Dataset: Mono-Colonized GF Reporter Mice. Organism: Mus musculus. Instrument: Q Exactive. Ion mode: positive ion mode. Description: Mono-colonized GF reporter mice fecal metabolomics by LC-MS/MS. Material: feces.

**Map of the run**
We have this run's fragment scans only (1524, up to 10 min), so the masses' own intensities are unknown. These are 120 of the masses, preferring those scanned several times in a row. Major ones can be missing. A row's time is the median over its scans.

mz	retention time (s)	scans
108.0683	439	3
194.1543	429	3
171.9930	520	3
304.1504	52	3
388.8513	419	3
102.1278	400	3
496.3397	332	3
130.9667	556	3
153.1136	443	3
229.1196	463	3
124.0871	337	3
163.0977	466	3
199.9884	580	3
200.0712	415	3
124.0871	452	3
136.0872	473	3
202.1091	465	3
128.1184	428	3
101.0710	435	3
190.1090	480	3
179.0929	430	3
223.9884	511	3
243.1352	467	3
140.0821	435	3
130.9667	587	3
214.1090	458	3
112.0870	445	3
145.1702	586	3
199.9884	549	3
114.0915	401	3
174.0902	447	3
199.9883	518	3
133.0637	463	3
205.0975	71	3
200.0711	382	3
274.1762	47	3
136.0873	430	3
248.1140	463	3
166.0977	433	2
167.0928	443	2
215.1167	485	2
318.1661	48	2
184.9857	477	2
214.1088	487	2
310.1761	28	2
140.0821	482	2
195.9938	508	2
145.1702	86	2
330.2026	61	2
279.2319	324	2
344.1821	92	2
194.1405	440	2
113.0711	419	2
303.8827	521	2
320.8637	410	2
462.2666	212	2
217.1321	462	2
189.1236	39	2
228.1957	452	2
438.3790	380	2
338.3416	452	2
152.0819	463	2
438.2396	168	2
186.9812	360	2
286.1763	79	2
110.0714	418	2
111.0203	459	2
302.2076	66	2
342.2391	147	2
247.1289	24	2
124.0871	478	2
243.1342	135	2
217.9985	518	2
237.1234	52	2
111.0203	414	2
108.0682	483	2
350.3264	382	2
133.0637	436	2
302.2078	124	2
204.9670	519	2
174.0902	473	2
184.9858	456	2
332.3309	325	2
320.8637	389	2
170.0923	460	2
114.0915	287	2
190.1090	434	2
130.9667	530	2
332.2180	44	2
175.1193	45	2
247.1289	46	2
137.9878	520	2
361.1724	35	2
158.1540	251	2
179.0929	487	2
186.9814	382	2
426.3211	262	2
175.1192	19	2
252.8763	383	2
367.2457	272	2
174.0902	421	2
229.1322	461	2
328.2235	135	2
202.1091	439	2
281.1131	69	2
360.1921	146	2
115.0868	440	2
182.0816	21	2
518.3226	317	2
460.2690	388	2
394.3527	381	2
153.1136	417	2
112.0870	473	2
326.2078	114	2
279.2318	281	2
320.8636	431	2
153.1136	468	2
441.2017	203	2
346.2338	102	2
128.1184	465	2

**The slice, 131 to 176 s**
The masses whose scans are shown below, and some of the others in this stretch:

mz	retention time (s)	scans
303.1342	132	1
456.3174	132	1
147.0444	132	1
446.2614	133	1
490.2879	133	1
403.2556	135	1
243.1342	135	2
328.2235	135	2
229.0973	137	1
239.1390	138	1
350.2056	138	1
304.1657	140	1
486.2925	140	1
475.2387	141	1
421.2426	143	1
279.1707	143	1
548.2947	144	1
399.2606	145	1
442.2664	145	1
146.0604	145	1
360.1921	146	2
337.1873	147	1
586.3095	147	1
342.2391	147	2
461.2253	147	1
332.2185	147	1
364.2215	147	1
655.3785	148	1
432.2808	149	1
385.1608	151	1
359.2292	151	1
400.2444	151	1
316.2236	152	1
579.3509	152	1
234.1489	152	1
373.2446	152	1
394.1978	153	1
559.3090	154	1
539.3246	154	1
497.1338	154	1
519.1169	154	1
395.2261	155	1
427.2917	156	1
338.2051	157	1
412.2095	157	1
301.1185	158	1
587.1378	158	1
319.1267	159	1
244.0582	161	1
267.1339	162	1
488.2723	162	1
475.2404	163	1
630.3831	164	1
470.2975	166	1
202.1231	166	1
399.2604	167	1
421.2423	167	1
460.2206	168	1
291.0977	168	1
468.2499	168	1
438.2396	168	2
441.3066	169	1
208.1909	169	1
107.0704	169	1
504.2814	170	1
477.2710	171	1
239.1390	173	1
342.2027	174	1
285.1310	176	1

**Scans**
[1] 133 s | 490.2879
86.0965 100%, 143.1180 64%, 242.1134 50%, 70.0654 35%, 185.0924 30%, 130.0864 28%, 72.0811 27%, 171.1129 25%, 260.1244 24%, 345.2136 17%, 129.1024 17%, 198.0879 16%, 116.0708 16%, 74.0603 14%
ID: Likely formula C21H39N5O8 ([M+H]+, ion C21H40N5O8+). Confidence 0.86.
Assigned peaks: m/z 345.2136 C15H29N4O5+ (loss of C6H11NO3) | m/z 260.1244 C10H18N3O5+ | m/z 242.1134 C10H16N3O4+ | m/z 198.0879 C8H12N3O3+ | m/z 185.0924 C8H13N2O3+ | m/z 171.1129 C8H15N2O2+ | m/z 143.1180 C7H15N2O+ | m/z 130.0864 C6H12NO2+ | m/z 129.1024 C6H13N2O+ | m/z 116.0708 C5H10NO2+ | m/z 86.0965 C5H12N+ | m/z 74.0603 C3H8NO+ | m/z 72.0811 C4H10N+ | m/z 70.0654 C4H8N+

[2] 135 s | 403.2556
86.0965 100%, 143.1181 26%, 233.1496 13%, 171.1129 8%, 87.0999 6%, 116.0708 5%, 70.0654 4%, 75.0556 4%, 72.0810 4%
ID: Likely formula C18H34N4O6 ([M+H]+, ion C18H35N4O6+). Confidence 0.98. Class: Polypeptides.
Assigned peaks: m/z 233.1496 C10H21N2O4+ (loss of C8H14N2O2) | m/z 171.1129 C8H15N2O2+ | m/z 143.1181 C7H15N2O+ | m/z 116.0708 C5H10NO2+ | m/z 86.0965 C5H12N+ | m/z 70.0654 C4H8N+

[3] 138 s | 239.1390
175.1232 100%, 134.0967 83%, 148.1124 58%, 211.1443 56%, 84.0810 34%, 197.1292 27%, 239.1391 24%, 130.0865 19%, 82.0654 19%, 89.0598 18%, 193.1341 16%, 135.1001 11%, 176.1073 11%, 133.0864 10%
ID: Tentative composition C12H19N2O3+. Confidence 0.82.
Ranked candidates for C12H18N2O3 [M+H]+: 2-amino-6-(2-formyl-5-methylpyrrol-1-yl)hexanoic acid, Cc1ccc(C=O)n1CCCCC(N)C(=O)O (in silico) 0.19 | other 0.81
Assigned peaks: m/z 239.1391 C12H19N2O3+ (precursor) | m/z 211.1443 C11H19N2O2+ (loss of CO) | m/z 197.1292 C10H17N2O2+ (loss of C2H2O) | m/z 193.1341 C11H17N2O+ (loss of CH2O2) | m/z 176.1073 C11H14NO+ (loss of CH5NO2) | m/z 175.1232 C11H15N2+ (loss of CH2O2 + H2O) | m/z 148.1124 C10H14N+ (loss of C2H5NO3) | m/z 134.0967 C9H12N+ (loss of C3H7NO3) | m/z 130.0865 C6H12NO2+ (loss of C6H7NO) | m/z 84.0810 C5H10N+ (loss of C7H9NO3) | m/z 82.0654 C5H8N+ (loss of C7H11NO3)

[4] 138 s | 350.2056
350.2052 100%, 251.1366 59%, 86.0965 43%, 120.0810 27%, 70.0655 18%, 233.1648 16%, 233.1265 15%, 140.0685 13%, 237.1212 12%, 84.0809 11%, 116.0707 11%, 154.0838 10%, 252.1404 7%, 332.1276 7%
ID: Likely formula C16H29N3O4 ([M+Na]+, ion C16H29N3NaO4+). This ion alone may not settle the call. Confidence 0.77.
Assigned peaks: m/z 350.2052 C16H29N3NaO4+ (precursor) | m/z 251.1366 C11H20N2NaO3+ (loss of C5H9NO) | m/z 237.1212 C10H18N2NaO3+ (loss of C6H11NO) | m/z 233.1648 C14H21N2O+ | m/z 233.1265 C11H18N2NaO2+ (loss of C5H11NO2) | m/z 154.0838 C6H13NNaO2+ (loss of C10H16N2O2) | m/z 140.0685 C5H11NNaO2+ | m/z 120.0810 C8H10N+ | m/z 116.0707 C5H10NO2+ | m/z 86.0965 C5H12N+ | m/z 84.0809 C5H10N+ | m/z 70.0655 C4H8N+

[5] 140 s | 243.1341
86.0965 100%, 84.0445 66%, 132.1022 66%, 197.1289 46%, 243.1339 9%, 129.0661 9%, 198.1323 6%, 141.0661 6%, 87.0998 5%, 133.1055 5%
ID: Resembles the [M+H]+ spectrum of Pyroglutamylvaline (CC(C)C(NC(=O)C1CCC(=O)N1)C(=O)O, m/z 229.1183); the precursor differs by +CH2. 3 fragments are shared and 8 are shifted. Formula C11H18N2O4, [M+H]+. Likely change: one more CH2 (methylated form or homolog). Treat the relationship as a lead only.
Assigned peaks: m/z 243.1339 C11H19N2O4+ (precursor) | m/z 197.1289 C10H17N2O2+ (loss of CH2O2) | m/z 132.1022 C6H14NO2+ (loss of C5H5NO2) | m/z 129.0661 C5H9N2O2+ (loss of C6H10O2) | m/z 86.0965 C5H12N+ (loss of C6H7NO4) | m/z 84.0445 C4H6NO+ (loss of C7H13NO3)

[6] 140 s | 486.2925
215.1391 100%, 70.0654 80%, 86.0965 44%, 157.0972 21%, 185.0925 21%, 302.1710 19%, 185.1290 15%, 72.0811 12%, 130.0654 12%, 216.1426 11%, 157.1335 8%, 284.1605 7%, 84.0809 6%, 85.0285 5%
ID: Likely formula C22H39N5O7 ([M+H]+, ion C22H40N5O7+). Confidence 0.98.
Ranked candidates for C22H39N5O7 [M+H]+: CC(C)CC(NC(=O)C(C)N)C(=O)NC(CO)C(=O)N1CCCC1C(=O)NC(C(=O)O)C(C)C (in silico) 0.06 | CC(C)CC(N)C(=O)NC(C)C(=O)NC(CO)C(=O)N1CCCC1C(=O)NC(C(=O)O)C(C)C (in silico) 0.06 | other 0.88
Assigned peaks: m/z 302.1710 C13H24N3O5+ (loss of C9H16N2O2) | m/z 284.1605 C13H22N3O4+ | m/z 215.1391 C10H19N2O3+ | m/z 185.1290 C9H17N2O2+ | m/z 185.0925 C8H13N2O3+ | m/z 157.1335 C8H17N2O+ | m/z 157.0972 C7H13N2O2+ | m/z 130.0654 C9H8N+ | m/z 86.0965 C5H12N+ | m/z 85.0285 C4H5O2+ | m/z 84.0809 C5H10N+ | m/z 72.0811 C4H10N+ | m/z 70.0654 C4H8N+

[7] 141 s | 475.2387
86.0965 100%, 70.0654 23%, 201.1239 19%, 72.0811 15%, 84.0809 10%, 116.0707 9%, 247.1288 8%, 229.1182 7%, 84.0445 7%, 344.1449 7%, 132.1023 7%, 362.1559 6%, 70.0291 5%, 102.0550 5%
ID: Likely formula C20H34N4O9 ([M+H]+, ion C20H35N4O9+). Confidence 0.97.
Assigned peaks: m/z 362.1559 C14H24N3O8+ (loss of C6H11NO) | m/z 344.1449 C14H22N3O7+ (loss of C6H13NO2) | m/z 247.1288 C10H19N2O5+ | m/z 229.1182 C10H17N2O4+ | m/z 201.1239 C9H17N2O3+ | m/z 132.1023 C6H14NO2+ | m/z 116.0707 C5H10NO2+ | m/z 102.0550 C4H8NO2+ | m/z 86.0965 C5H12N+ | m/z 84.0809 C5H10N+ | m/z 84.0445 C4H6NO+ | m/z 72.0811 C4H10N+ | m/z 70.0654 C4H8N+ | m/z 70.0291 C3H4NO+

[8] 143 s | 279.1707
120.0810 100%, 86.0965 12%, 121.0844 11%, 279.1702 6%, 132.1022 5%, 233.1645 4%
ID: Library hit: H-Phe-Leu-OH; C15H22N2O3; [M+H]+; CC(C)CC(NC(=O)C(N)Cc1ccccc1)C(=O)O. The spectrum does not separate it from Phenylalanylisoleucine (CCC(C)C(NC(=O)C(N)Cc1ccccc1)C(=O)O).
Assigned peaks: m/z 279.1702 C15H23N2O3+ (precursor) | m/z 233.1645 C14H21N2O+ (loss of CH2O2) | m/z 132.1022 C6H14NO2+ (loss of C9H9NO) | m/z 120.0810 C8H10N+ (loss of C7H13NO3) | m/z 86.0965 C5H12N+ (loss of C10H11NO3)

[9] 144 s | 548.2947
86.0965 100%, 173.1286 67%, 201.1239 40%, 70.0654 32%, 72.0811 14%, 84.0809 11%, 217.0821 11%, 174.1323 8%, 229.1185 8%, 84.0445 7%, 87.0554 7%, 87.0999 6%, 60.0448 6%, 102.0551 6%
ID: Tentative composition C23H42N5O10+. A better scan would help confirm this. Confidence 0.69.
Assigned peaks: m/z 229.1185 C10H17N2O4+ | m/z 217.0821 C8H13N2O5+ | m/z 201.1239 C9H17N2O3+ | m/z 173.1286 C8H17N2O2+ | m/z 102.0551 C4H8NO2+ | m/z 87.0554 C3H7N2O+ | m/z 86.0965 C5H12N+ | m/z 84.0809 C5H10N+ | m/z 84.0445 C4H6NO+ | m/z 72.0811 C4H10N+ | m/z 70.0654 C4H8N+ | m/z 60.0448 C2H6NO+

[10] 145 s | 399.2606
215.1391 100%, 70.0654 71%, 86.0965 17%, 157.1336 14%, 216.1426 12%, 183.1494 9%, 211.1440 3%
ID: Likely formula C19H34N4O5 ([M+H]+, ion C19H35N4O5+). Confidence 0.99.
Ranked candidates for C19H34N4O5 [M+H]+: CCC(C)C(NC(=O)C(C)N)C(=O)N1CCCC1C(=O)NC(C(=O)O)C(C)C (in silico) 0.13 | other 0.87
Assigned peaks: m/z 215.1391 C10H19N2O3+ (loss of C9H16N2O2) | m/z 183.1494 C10H19N2O+ | m/z 157.1336 C8H17N2O+ | m/z 86.0965 C5H12N+ | m/z 70.0654 C4H8N+

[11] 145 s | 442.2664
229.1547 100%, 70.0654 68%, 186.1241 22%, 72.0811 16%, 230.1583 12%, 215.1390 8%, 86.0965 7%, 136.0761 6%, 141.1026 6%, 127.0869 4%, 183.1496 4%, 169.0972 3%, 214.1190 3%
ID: Likely formula C20H35N5O6 ([M+H]+, ion C20H36N5O6+). Confidence 0.98.
Ranked candidates for C20H35N5O6 [M+H]+: CCC(C)C(NC(=O)C1CCCN1C(=O)C(NC(=O)C(N)CC(N)=O)C(C)C)C(=O)O (in silico) 0.10 | CC(C)CC(NC(=O)C1CCCN1C(=O)C(NC(=O)C(N)CC(N)=O)C(C)C)C(=O)O (in silico) 0.05 | other 0.85
Assigned peaks: m/z 229.1547 C11H21N2O3+ | m/z 215.1390 C10H19N2O3+ | m/z 186.1241 C8H16N3O2+ | m/z 141.1026 C7H13N2O+ | m/z 136.0761 C8H10NO+ | m/z 86.0965 C5H12N+ | m/z 72.0811 C4H10N+ | m/z 70.0654 C4H8N+

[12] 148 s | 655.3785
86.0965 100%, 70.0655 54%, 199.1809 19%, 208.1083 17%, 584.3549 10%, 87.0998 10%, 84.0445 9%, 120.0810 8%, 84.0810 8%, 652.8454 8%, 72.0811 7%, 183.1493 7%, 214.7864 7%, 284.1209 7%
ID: Fragments with one fitting formula: 120.0810 C8H10N+, 86.0965 C5H12N+, 84.0810 C5H10N+, 84.0445 C4H6NO+, 72.0811 C4H10N+, 70.0655 C4H8N+. Commonly read as 86.0965 (leucine or isoleucine immonium), 70.0655 (proline immonium), though other structures fit.

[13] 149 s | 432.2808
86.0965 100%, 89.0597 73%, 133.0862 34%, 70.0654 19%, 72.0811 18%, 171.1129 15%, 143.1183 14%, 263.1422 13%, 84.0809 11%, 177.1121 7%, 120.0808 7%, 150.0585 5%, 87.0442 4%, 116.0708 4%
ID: Composition C18H42NO10+; not identified further. Confidence 1.00.
Assigned peaks: m/z 177.1121 C8H17O4+ | m/z 133.0862 C6H13O3+ | m/z 89.0597 C4H9O2+ | m/z 87.0442 C4H7O2+

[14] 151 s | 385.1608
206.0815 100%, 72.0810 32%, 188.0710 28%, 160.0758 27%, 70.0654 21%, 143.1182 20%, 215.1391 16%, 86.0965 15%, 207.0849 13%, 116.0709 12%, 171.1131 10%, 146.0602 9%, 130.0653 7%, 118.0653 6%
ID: Likely formula C17H21NO8 ([M+NH4]+, ion C17H25N2O8+). Confidence 0.92.
Ranked candidates for C17H21NO8 [M+NH4]+: O=C(O)C(Cc1c[nH]c2ccccc12)OC1OC(CO)C(O)C(O)C1O (in silico) 0.12 | other 0.88
Assigned peaks: m/z 215.1391 C10H19N2O3+ (loss of C7H6O5) | m/z 206.0815 C11H12NO3+ (loss of C6H13NO5) | m/z 188.0710 C11H10NO2+ (loss of C6H15NO6) | m/z 171.1131 C8H15N2O2+ | m/z 160.0758 C10H10NO+ | m/z 146.0602 C9H8NO+ | m/z 143.1182 C7H15N2O+ | m/z 130.0653 C9H8N+ | m/z 118.0653 C8H8N+ | m/z 116.0709 C5H10NO2+ | m/z 86.0965 C5H12N+ | m/z 72.0810 C4H10N+ | m/z 70.0654 C4H8N+

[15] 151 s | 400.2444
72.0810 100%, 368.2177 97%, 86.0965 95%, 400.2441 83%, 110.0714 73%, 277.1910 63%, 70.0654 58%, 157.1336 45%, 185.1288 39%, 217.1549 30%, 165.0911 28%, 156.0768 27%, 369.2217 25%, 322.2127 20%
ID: Tentative composition C19H34N3O6+. Confidence 0.54.
Assigned peaks: m/z 400.2441 C19H34N3O6+ (precursor) | m/z 368.2177 C18H30N3O5+ (loss of CH4O) | m/z 322.2127 C17H28N3O3+ (loss of C2H6O3) | m/z 277.1910 C16H25N2O2+ (loss of C3H9NO4) | m/z 217.1549 C10H21N2O3+ (loss of C9H13NO3) | m/z 185.1288 C9H17N2O2+ | m/z 165.0911 C10H13O2+ | m/z 157.1336 C8H17N2O+ | m/z 156.0768 C6H10N3O2+ | m/z 110.0714 C5H8N3+ | m/z 86.0965 C5H12N+ | m/z 72.0810 C4H10N+ | m/z 70.0654 C4H8N+

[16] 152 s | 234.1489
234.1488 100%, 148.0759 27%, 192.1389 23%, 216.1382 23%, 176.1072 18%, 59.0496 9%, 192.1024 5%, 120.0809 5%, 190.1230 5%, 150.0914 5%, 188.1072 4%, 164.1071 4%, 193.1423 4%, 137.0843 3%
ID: Composition C14H20NO2+; not identified further. Confidence 0.97.
Assigned peaks: m/z 234.1488 C14H20NO2+ (precursor) | m/z 216.1382 C14H18NO+ (loss of H2O) | m/z 192.1389 C12H18NO+ (loss of C2H2O) | m/z 192.1024 C11H14NO2+ (loss of C3H6) | m/z 190.1230 C12H16NO+ (loss of C2H4O) | m/z 188.1072 C12H14NO+ (loss of C2H6O) | m/z 176.1072 C11H14NO+ (loss of C3H6O) | m/z 164.1071 C10H14NO+ (loss of C4H6O) | m/z 150.0914 C9H12NO+ (loss of C5H8O) | m/z 148.0759 C9H10NO+ (loss of C5H10O) | m/z 137.0843 C8H11NO+• | m/z 120.0809 C8H10N+ (loss of C6H10O2) | m/z 59.0496 C3H7O+ (loss of C11H13NO)

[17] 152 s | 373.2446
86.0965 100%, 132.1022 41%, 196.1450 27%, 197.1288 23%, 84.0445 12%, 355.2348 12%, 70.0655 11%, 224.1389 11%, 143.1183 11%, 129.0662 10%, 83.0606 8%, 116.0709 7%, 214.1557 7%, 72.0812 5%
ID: [M+H]+ of C17H32N4O5; a weak lead is Gln-Leu-Ile, CCC(C)C(NC(=O)C(CC(C)C)NC(=O)C(N)CCC(N)=O)C(=O)O or something close to it. Confidence 0.51.
Assigned peaks: m/z 355.2348 C17H31N4O4+ (loss of H2O) | m/z 224.1389 C11H18N3O2+ (loss of C6H15NO3) | m/z 214.1557 C10H20N3O2+ (loss of C7H13NO3) | m/z 197.1288 C10H17N2O2+ (loss of C7H16N2O3) | m/z 196.1450 C10H18N3O+ (loss of C7H15NO4) | m/z 143.1183 C7H15N2O+ | m/z 132.1022 C6H14NO2+ | m/z 129.0662 C5H9N2O2+ | m/z 116.0709 C5H10NO2+ | m/z 86.0965 C5H12N+ | m/z 84.0445 C4H6NO+ | m/z 83.0606 C4H7N2+ | m/z 72.0812 C4H10N+ | m/z 70.0655 C4H8N+

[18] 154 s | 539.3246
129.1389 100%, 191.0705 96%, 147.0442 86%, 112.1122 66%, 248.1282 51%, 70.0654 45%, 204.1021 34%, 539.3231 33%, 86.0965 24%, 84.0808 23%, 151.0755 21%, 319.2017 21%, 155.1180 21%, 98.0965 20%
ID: Likely formula C30H42N4O5 ([M+H]+, ion C30H43N4O5+). Confidence 0.94.
Ranked candidates for C30H42N4O5 [M+H]+: COc1ccc(C=CC(=O)N2CCCCNCCCNC(c3ccc(O)cc3)CC(=O)NCCC2)cc1OC (in silico) 0.13 | other 0.87
Assigned peaks: m/z 539.3231 C30H43N4O5+ (precursor) | m/z 319.2017 C18H27N2O3+ | m/z 248.1282 C14H18NO3+ | m/z 204.1021 C12H14NO2+ | m/z 191.0705 C11H11O3+ | m/z 155.1180 C8H15N2O+ | m/z 151.0755 C9H11O2+ | m/z 147.0442 C9H7O2+ | m/z 129.1389 C7H17N2+ | m/z 112.1122 C7H14N+ | m/z 98.0965 C6H12N+ | m/z 86.0965 C5H12N+ | m/z 84.0808 C5H10N+ | m/z 70.0654 C4H8N+

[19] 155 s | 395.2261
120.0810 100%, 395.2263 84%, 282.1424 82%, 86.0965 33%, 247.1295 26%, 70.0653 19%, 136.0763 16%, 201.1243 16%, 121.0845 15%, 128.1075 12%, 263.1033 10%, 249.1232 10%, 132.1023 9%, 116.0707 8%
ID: Elutes with scan 17, and the two masses fit one molecule, C17H32N4O5, as [M+H]+ there and [M+Na]+ here. The ion is then C17H32N4NaO5+.
Assigned peaks: m/z 395.2263 C17H32N4NaO5+ (precursor) | m/z 282.1424 C11H21N3NaO4+ (loss of C6H11NO) | m/z 247.1295 C10H19N2O5+ (loss of C7H13N2Na) | m/z 136.0763 C8H10NO+ | m/z 132.1023 C6H14NO2+ | m/z 128.1075 C7H14NO+ | m/z 120.0810 C8H10N+ | m/z 116.0707 C5H10NO2+ | m/z 86.0965 C5H12N+ | m/z 70.0653 C4H8N+

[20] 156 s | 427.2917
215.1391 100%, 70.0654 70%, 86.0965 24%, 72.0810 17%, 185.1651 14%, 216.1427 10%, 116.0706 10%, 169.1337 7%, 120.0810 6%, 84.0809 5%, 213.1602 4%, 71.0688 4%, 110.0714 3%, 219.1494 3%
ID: Likely formula C21H38N4O5 ([M+H]+, ion C21H39N4O5+). Confidence 0.97.
Ranked candidates for C21H38N4O5 [M+H]+: CC(C)CC(NC(=O)C(N)C(C)C)C(=O)N1CCCC1C(=O)NC(C(=O)O)C(C)C 0.15 | CCC(C)C(NC(=O)C(N)C(C)C)C(=O)N1CCCC1C(=O)NC(C(=O)O)C(C)C (in silico) 0.07 | other 0.78
Assigned peaks: m/z 215.1391 C10H19N2O3+ | m/z 213.1602 C11H21N2O2+ | m/z 185.1651 C10H21N2O+ | m/z 169.1337 C9H17N2O+ | m/z 120.0810 C8H10N+ | m/z 116.0706 C5H10NO2+ | m/z 86.0965 C5H12N+ | m/z 84.0809 C5H10N+ | m/z 72.0810 C4H10N+ | m/z 70.0654 C4H8N+

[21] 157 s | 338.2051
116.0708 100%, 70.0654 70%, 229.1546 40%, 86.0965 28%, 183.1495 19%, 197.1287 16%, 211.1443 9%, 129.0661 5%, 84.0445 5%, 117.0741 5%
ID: Fragments with one fitting formula: 129.0661 C5H9N2O2+, 116.0708 C5H10NO2+, 86.0965 C5H12N+, 70.0654 C4H8N+. Commonly read as 86.0965 (leucine or isoleucine immonium), 70.0654 (proline immonium), though other structures fit.

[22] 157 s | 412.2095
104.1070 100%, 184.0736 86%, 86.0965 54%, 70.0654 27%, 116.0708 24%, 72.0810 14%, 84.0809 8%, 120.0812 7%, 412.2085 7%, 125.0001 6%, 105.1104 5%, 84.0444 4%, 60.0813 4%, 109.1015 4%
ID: Likely formula C17H34NO8P ([M+H]+, ion C17H35NO8P+). Confidence 0.92.
Assigned peaks: m/z 412.2085 C17H35NO8P+ (precursor) | m/z 184.0736 C5H15NO4P+ | m/z 125.0001 C2H6O4P+ | m/z 120.0812 C8H10N+ | m/z 116.0708 C5H10NO2+ | m/z 104.1070 C5H14NO+ | m/z 86.0965 C5H12N+ | m/z 84.0809 C5H10N+ | m/z 84.0444 C4H6NO+ | m/z 72.0810 C4H10N+ | m/z 70.0654 C4H8N+

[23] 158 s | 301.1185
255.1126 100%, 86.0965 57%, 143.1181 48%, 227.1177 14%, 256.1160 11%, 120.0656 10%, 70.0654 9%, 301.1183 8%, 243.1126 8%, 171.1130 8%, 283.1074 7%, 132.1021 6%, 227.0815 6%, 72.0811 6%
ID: Likely formula C16H16N2O4 ([M+H]+, ion C16H17N2O4+). Confidence 0.87.
Assigned peaks: m/z 301.1183 C16H17N2O4+ (precursor) | m/z 283.1074 C16H15N2O3+ (loss of H2O) | m/z 255.1126 C15H15N2O2+ (loss of CH2O2) | m/z 243.1126 C14H15N2O2+ (loss of C2H2O2) | m/z 227.1177 C14H15N2O+ (loss of C2H2O3) | m/z 227.0815 C13H11N2O2+ (loss of C3H6O2) | m/z 120.0656 C4H10NO3+ (loss of C12H7NO) | m/z 72.0811 C4H10N+ | m/z 70.0654 C4H8N+

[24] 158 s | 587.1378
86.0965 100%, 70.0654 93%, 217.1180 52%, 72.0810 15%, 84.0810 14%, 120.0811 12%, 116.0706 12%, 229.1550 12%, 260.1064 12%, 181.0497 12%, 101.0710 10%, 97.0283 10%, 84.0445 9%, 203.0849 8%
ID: Fragments with one fitting formula: 120.0811 C8H10N+, 116.0706 C5H10NO2+, 101.0710 C4H9N2O+, 86.0965 C5H12N+, 84.0810 C5H10N+, 84.0445 C4H6NO+, 72.0810 C4H10N+, 70.0654 C4H8N+. Commonly read as 86.0965 (leucine or isoleucine immonium), 70.0654 (proline immonium), though other structures fit.

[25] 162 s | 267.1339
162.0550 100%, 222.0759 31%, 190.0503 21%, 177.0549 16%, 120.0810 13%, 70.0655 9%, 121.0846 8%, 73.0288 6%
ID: Composition C13H19N2O4+; not identified further. Confidence 0.97.
Assigned peaks: m/z 222.0759 C11H12NO4+ (loss of C2H7N) | m/z 190.0503 C10H8NO3+ | m/z 177.0549 C10H9O3+ (loss of C3H10N2O) | m/z 162.0550 C9H8NO2+ (loss of C4H11NO2) | m/z 120.0810 C8H10N+ (loss of C5H9NO4) | m/z 73.0288 C3H5O2+ (loss of C10H14N2O2) | m/z 70.0655 C4H8N+ (loss of C9H11NO4)

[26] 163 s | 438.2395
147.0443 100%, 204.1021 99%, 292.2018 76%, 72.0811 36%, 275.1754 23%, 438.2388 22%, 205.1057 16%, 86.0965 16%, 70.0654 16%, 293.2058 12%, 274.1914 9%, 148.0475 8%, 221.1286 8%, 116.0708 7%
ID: Level 3: C25H31N3O4 | [M+H]+ | Dicoumaroyl Spermidine or isomer | O=C(C=Cc1ccc(O)cc1)NCCCCNCCCNC(=O)C=Cc1ccc(O)cc1.
Assigned peaks: m/z 438.2388 C25H32N3O4+ (precursor) | m/z 292.2018 C16H26N3O2+ (loss of C9H6O2) | m/z 275.1754 C16H23N2O2+ (loss of C9H9NO2) | m/z 274.1914 C16H24N3O+ (loss of C9H8O3) | m/z 221.1286 C12H17N2O2+ | m/z 204.1021 C12H14NO2+ | m/z 147.0443 C9H7O2+ | m/z 72.0811 C4H10N+

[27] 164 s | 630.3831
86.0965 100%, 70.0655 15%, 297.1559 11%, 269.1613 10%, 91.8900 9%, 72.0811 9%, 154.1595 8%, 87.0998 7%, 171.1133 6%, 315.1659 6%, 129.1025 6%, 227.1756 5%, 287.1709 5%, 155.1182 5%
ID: Tentative composition C28H52N7O9+. The call may need more than this one scan. Confidence 0.56.
Assigned peaks: m/z 287.1709 C12H23N4O4+ | m/z 269.1613 C12H21N4O3+ | m/z 227.1756 C12H23N2O2+ | m/z 171.1133 C8H15N2O2+ | m/z 155.1182 C8H15N2O+ | m/z 154.1595 C10H20N+ | m/z 129.1025 C6H13N2O+ | m/z 86.0965 C5H12N+ | m/z 72.0811 C4H10N+ | m/z 70.0655 C4H8N+

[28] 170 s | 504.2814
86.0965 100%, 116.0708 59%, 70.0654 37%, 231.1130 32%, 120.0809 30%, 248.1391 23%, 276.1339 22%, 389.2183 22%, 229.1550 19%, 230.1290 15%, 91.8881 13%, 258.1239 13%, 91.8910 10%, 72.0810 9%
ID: Likely formula C25H37N5O6 ([M+H]+, ion C25H38N5O6+). Confidence 0.87.
Ranked candidates for C25H37N5O6 [M+H]+: CC(C)CC(NC(=O)C(Cc1ccccc1)NC(=O)C(N)CCC(N)=O)C(=O)N1CCCC1C(=O)O (in silico) 0.06 | CCC(C)C(NC(=O)C(Cc1ccccc1)NC(=O)C(N)CCC(N)=O)C(=O)N1CCCC1C(=O)O (in silico) 0.04 | other 0.90
Assigned peaks: m/z 389.2183 C20H29N4O4+ (loss of C5H9NO2) | m/z 276.1339 C14H18N3O3+ | m/z 258.1239 C14H16N3O2+ | m/z 248.1391 C13H18N3O2+ | m/z 231.1130 C13H15N2O2+ | m/z 230.1290 C13H16N3O+ | m/z 229.1550 C11H21N2O3+ | m/z 120.0809 C8H10N+ | m/z 116.0708 C5H10NO2+ | m/z 86.0965 C5H12N+ | m/z 72.0810 C4H10N+ | m/z 70.0654 C4H8N+

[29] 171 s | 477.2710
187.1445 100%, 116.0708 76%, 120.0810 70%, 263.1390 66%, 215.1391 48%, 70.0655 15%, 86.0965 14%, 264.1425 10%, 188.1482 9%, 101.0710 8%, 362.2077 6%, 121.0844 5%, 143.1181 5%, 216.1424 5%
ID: Likely formula C24H36N4O6 ([M+H]+, ion C24H37N4O6+). Confidence 0.99.
Ranked candidates for C24H36N4O6 [M+H]+: CCC(C)C(NC(=O)C(N)C(C)O)C(=O)NC(Cc1ccccc1)C(=O)N1CCCC1C(=O)O (in silico) 0.19 | CC(C)CC(NC(=O)C(N)C(C)O)C(=O)NC(Cc1ccccc1)C(=O)N1CCCC1C(=O)O (in silico) 0.03 | other 0.78
Assigned peaks: m/z 362.2077 C19H28N3O4+ (loss of C5H9NO2) | m/z 263.1390 C14H19N2O3+ | m/z 215.1391 C10H19N2O3+ | m/z 187.1445 C9H19N2O2+ | m/z 143.1181 C7H15N2O+ | m/z 120.0810 C8H10N+ | m/z 116.0708 C5H10NO2+ | m/z 101.0710 C4H9N2O+ | m/z 86.0965 C5H12N+ | m/z 70.0655 C4H8N+

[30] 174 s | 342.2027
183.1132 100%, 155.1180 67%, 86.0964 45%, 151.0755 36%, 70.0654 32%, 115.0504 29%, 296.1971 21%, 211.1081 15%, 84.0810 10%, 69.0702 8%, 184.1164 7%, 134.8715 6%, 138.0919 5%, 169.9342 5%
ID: Composition C16H28N3O5+; not identified further. Confidence 0.94.
Assigned peaks: m/z 296.1971 C15H26N3O3+ (loss of CH2O2) | m/z 211.1081 C10H15N2O3+ (loss of C6H13NO2) | m/z 183.1132 C9H15N2O2+ (loss of C7H13NO3) | m/z 155.1180 C8H15N2O+ (loss of C8H13NO4) | m/z 151.0755 C9H11O2+ (loss of C7H17N3O3) | m/z 138.0919 C8H12NO+ | m/z 115.0504 C4H7N2O2+ | m/z 86.0964 C5H12N+ | m/z 84.0810 C5H10N+ | m/z 70.0654 C4H8N+ | m/z 69.0702 C5H9+

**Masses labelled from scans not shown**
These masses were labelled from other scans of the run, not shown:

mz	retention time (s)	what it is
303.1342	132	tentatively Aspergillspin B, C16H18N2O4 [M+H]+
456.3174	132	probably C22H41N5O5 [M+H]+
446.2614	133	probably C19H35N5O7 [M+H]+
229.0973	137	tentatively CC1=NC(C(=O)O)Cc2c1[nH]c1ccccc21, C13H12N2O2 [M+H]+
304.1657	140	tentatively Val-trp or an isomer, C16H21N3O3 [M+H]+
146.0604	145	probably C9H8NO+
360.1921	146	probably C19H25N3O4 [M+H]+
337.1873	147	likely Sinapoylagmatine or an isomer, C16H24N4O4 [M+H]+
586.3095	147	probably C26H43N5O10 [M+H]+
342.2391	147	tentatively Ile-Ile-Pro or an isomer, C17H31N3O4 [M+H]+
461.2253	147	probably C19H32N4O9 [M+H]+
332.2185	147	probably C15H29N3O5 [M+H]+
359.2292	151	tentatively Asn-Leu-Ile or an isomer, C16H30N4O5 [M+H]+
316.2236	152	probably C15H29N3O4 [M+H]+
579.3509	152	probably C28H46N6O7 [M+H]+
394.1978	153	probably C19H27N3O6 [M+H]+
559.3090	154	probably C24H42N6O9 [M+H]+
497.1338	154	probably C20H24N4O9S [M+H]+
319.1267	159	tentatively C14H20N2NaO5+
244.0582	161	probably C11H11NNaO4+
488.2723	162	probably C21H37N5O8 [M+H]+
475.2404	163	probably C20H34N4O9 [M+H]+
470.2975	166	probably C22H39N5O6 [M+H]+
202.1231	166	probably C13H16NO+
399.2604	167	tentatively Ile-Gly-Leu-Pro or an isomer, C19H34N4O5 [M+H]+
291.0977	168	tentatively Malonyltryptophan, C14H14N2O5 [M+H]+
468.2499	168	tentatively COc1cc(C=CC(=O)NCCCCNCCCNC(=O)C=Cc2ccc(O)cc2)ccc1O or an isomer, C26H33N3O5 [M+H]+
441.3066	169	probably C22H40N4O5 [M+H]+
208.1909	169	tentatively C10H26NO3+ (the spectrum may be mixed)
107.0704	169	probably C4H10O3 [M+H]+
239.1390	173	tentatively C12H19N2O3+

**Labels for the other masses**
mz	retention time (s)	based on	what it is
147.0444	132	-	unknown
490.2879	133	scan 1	probably C21H39N5O8 [M+H]+
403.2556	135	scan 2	probably C18H34N4O6 [M+H]+
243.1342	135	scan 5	probably C11H18N2O4 [M+H]+
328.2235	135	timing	probably [M+H]+ of the molecule that gives 350.2056 (C16H29N3O4)
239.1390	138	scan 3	tentatively C12H19N2O3+
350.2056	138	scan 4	probably C16H29N3O4 [M+Na]+
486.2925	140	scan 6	probably C22H39N5O7 [M+H]+
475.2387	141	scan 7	probably C20H34N4O9 [M+H]+
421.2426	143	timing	probably [M+Na]+ of the molecule that gives 399.2606 (C19H34N4O5)
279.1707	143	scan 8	putatively H-Phe-Leu-OH or an isomer, C15H22N2O3 [M+H]+
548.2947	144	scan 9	tentatively C23H42N5O10+
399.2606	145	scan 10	probably C19H34N4O5 [M+H]+
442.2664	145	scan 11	probably C20H35N5O6 [M+H]+
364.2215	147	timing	probably [M+Na]+ of the molecule that gives 342.2391 (tentatively Ile-Ile-Pro or an isomer)
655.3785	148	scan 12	unknown
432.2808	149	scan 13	C18H42NO10+
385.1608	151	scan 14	probably C17H21NO8 [M+NH4]+
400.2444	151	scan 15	tentatively C19H34N3O6+
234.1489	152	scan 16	C14H20NO2+
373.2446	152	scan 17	tentatively Gln-Leu-Ile or an isomer, C17H32N4O5 [M+H]+
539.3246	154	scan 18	probably C30H42N4O5 [M+H]+
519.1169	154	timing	probably [M+Na]+ of the molecule that gives 497.1338 (C20H24N4O9S)
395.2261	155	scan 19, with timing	probably [M+Na]+ of the molecule that gives 373.2446 (tentatively Gln-Leu-Ile or an isomer)
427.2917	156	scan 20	probably C21H38N4O5 [M+H]+
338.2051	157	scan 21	unknown
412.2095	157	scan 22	probably C17H34NO8P [M+H]+
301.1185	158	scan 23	probably C16H16N2O4 [M+H]+
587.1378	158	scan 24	unknown
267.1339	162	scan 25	C13H19N2O4+
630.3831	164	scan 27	tentatively C28H52N7O9+
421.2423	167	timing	probably [M+Na]+ of the molecule that gives 399.2604 (tentatively Ile-Gly-Leu-Pro or an isomer)
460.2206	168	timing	probably [M+Na]+ of the molecule that gives 438.2396 (tentatively Dicoumaroyl Spermidine or an isomer)
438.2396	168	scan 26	tentatively Dicoumaroyl Spermidine or an isomer, C25H31N3O4 [M+H]+
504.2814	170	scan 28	probably C25H37N5O6 [M+H]+
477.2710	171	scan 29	probably C24H36N4O6 [M+H]+
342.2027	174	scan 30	C16H28N3O5+
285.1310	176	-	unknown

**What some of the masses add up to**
- At 138 s, 2 masses probably come from one molecule, C16H29N3O4: 350.2056 [M+Na]+ and 328.2235 [M+H]+.
- At 145 s, 2 masses probably come from one molecule, C19H34N4O5: 399.2606 [M+H]+ and 421.2426 [M+Na]+.
- At 147 s, 2 masses probably come from one molecule, tentatively Ile-Ile-Pro or an isomer (C17H31N3O4): 342.2391 [M+H]+ and 364.2215 [M+Na]+.
- At 152 s, 2 masses probably come from one molecule, tentatively Gln-Leu-Ile or an isomer (C17H32N4O5): 373.2446 [M+H]+ and 395.2261 [M+Na]+.
- At 154 s, 2 masses probably come from one molecule, C20H24N4O9S: 497.1338 [M+H]+ and 519.1169 [M+Na]+.
- At 167 s, 2 masses probably come from one molecule, tentatively Ile-Gly-Leu-Pro or an isomer (C19H34N4O5): 399.2604 [M+H]+ and 421.2423 [M+Na]+.
- At 168 s, 2 masses probably come from one molecule, tentatively Dicoumaroyl Spermidine or an isomer (C25H31N3O4): 438.2396 [M+H]+ and 460.2206 [M+Na]+.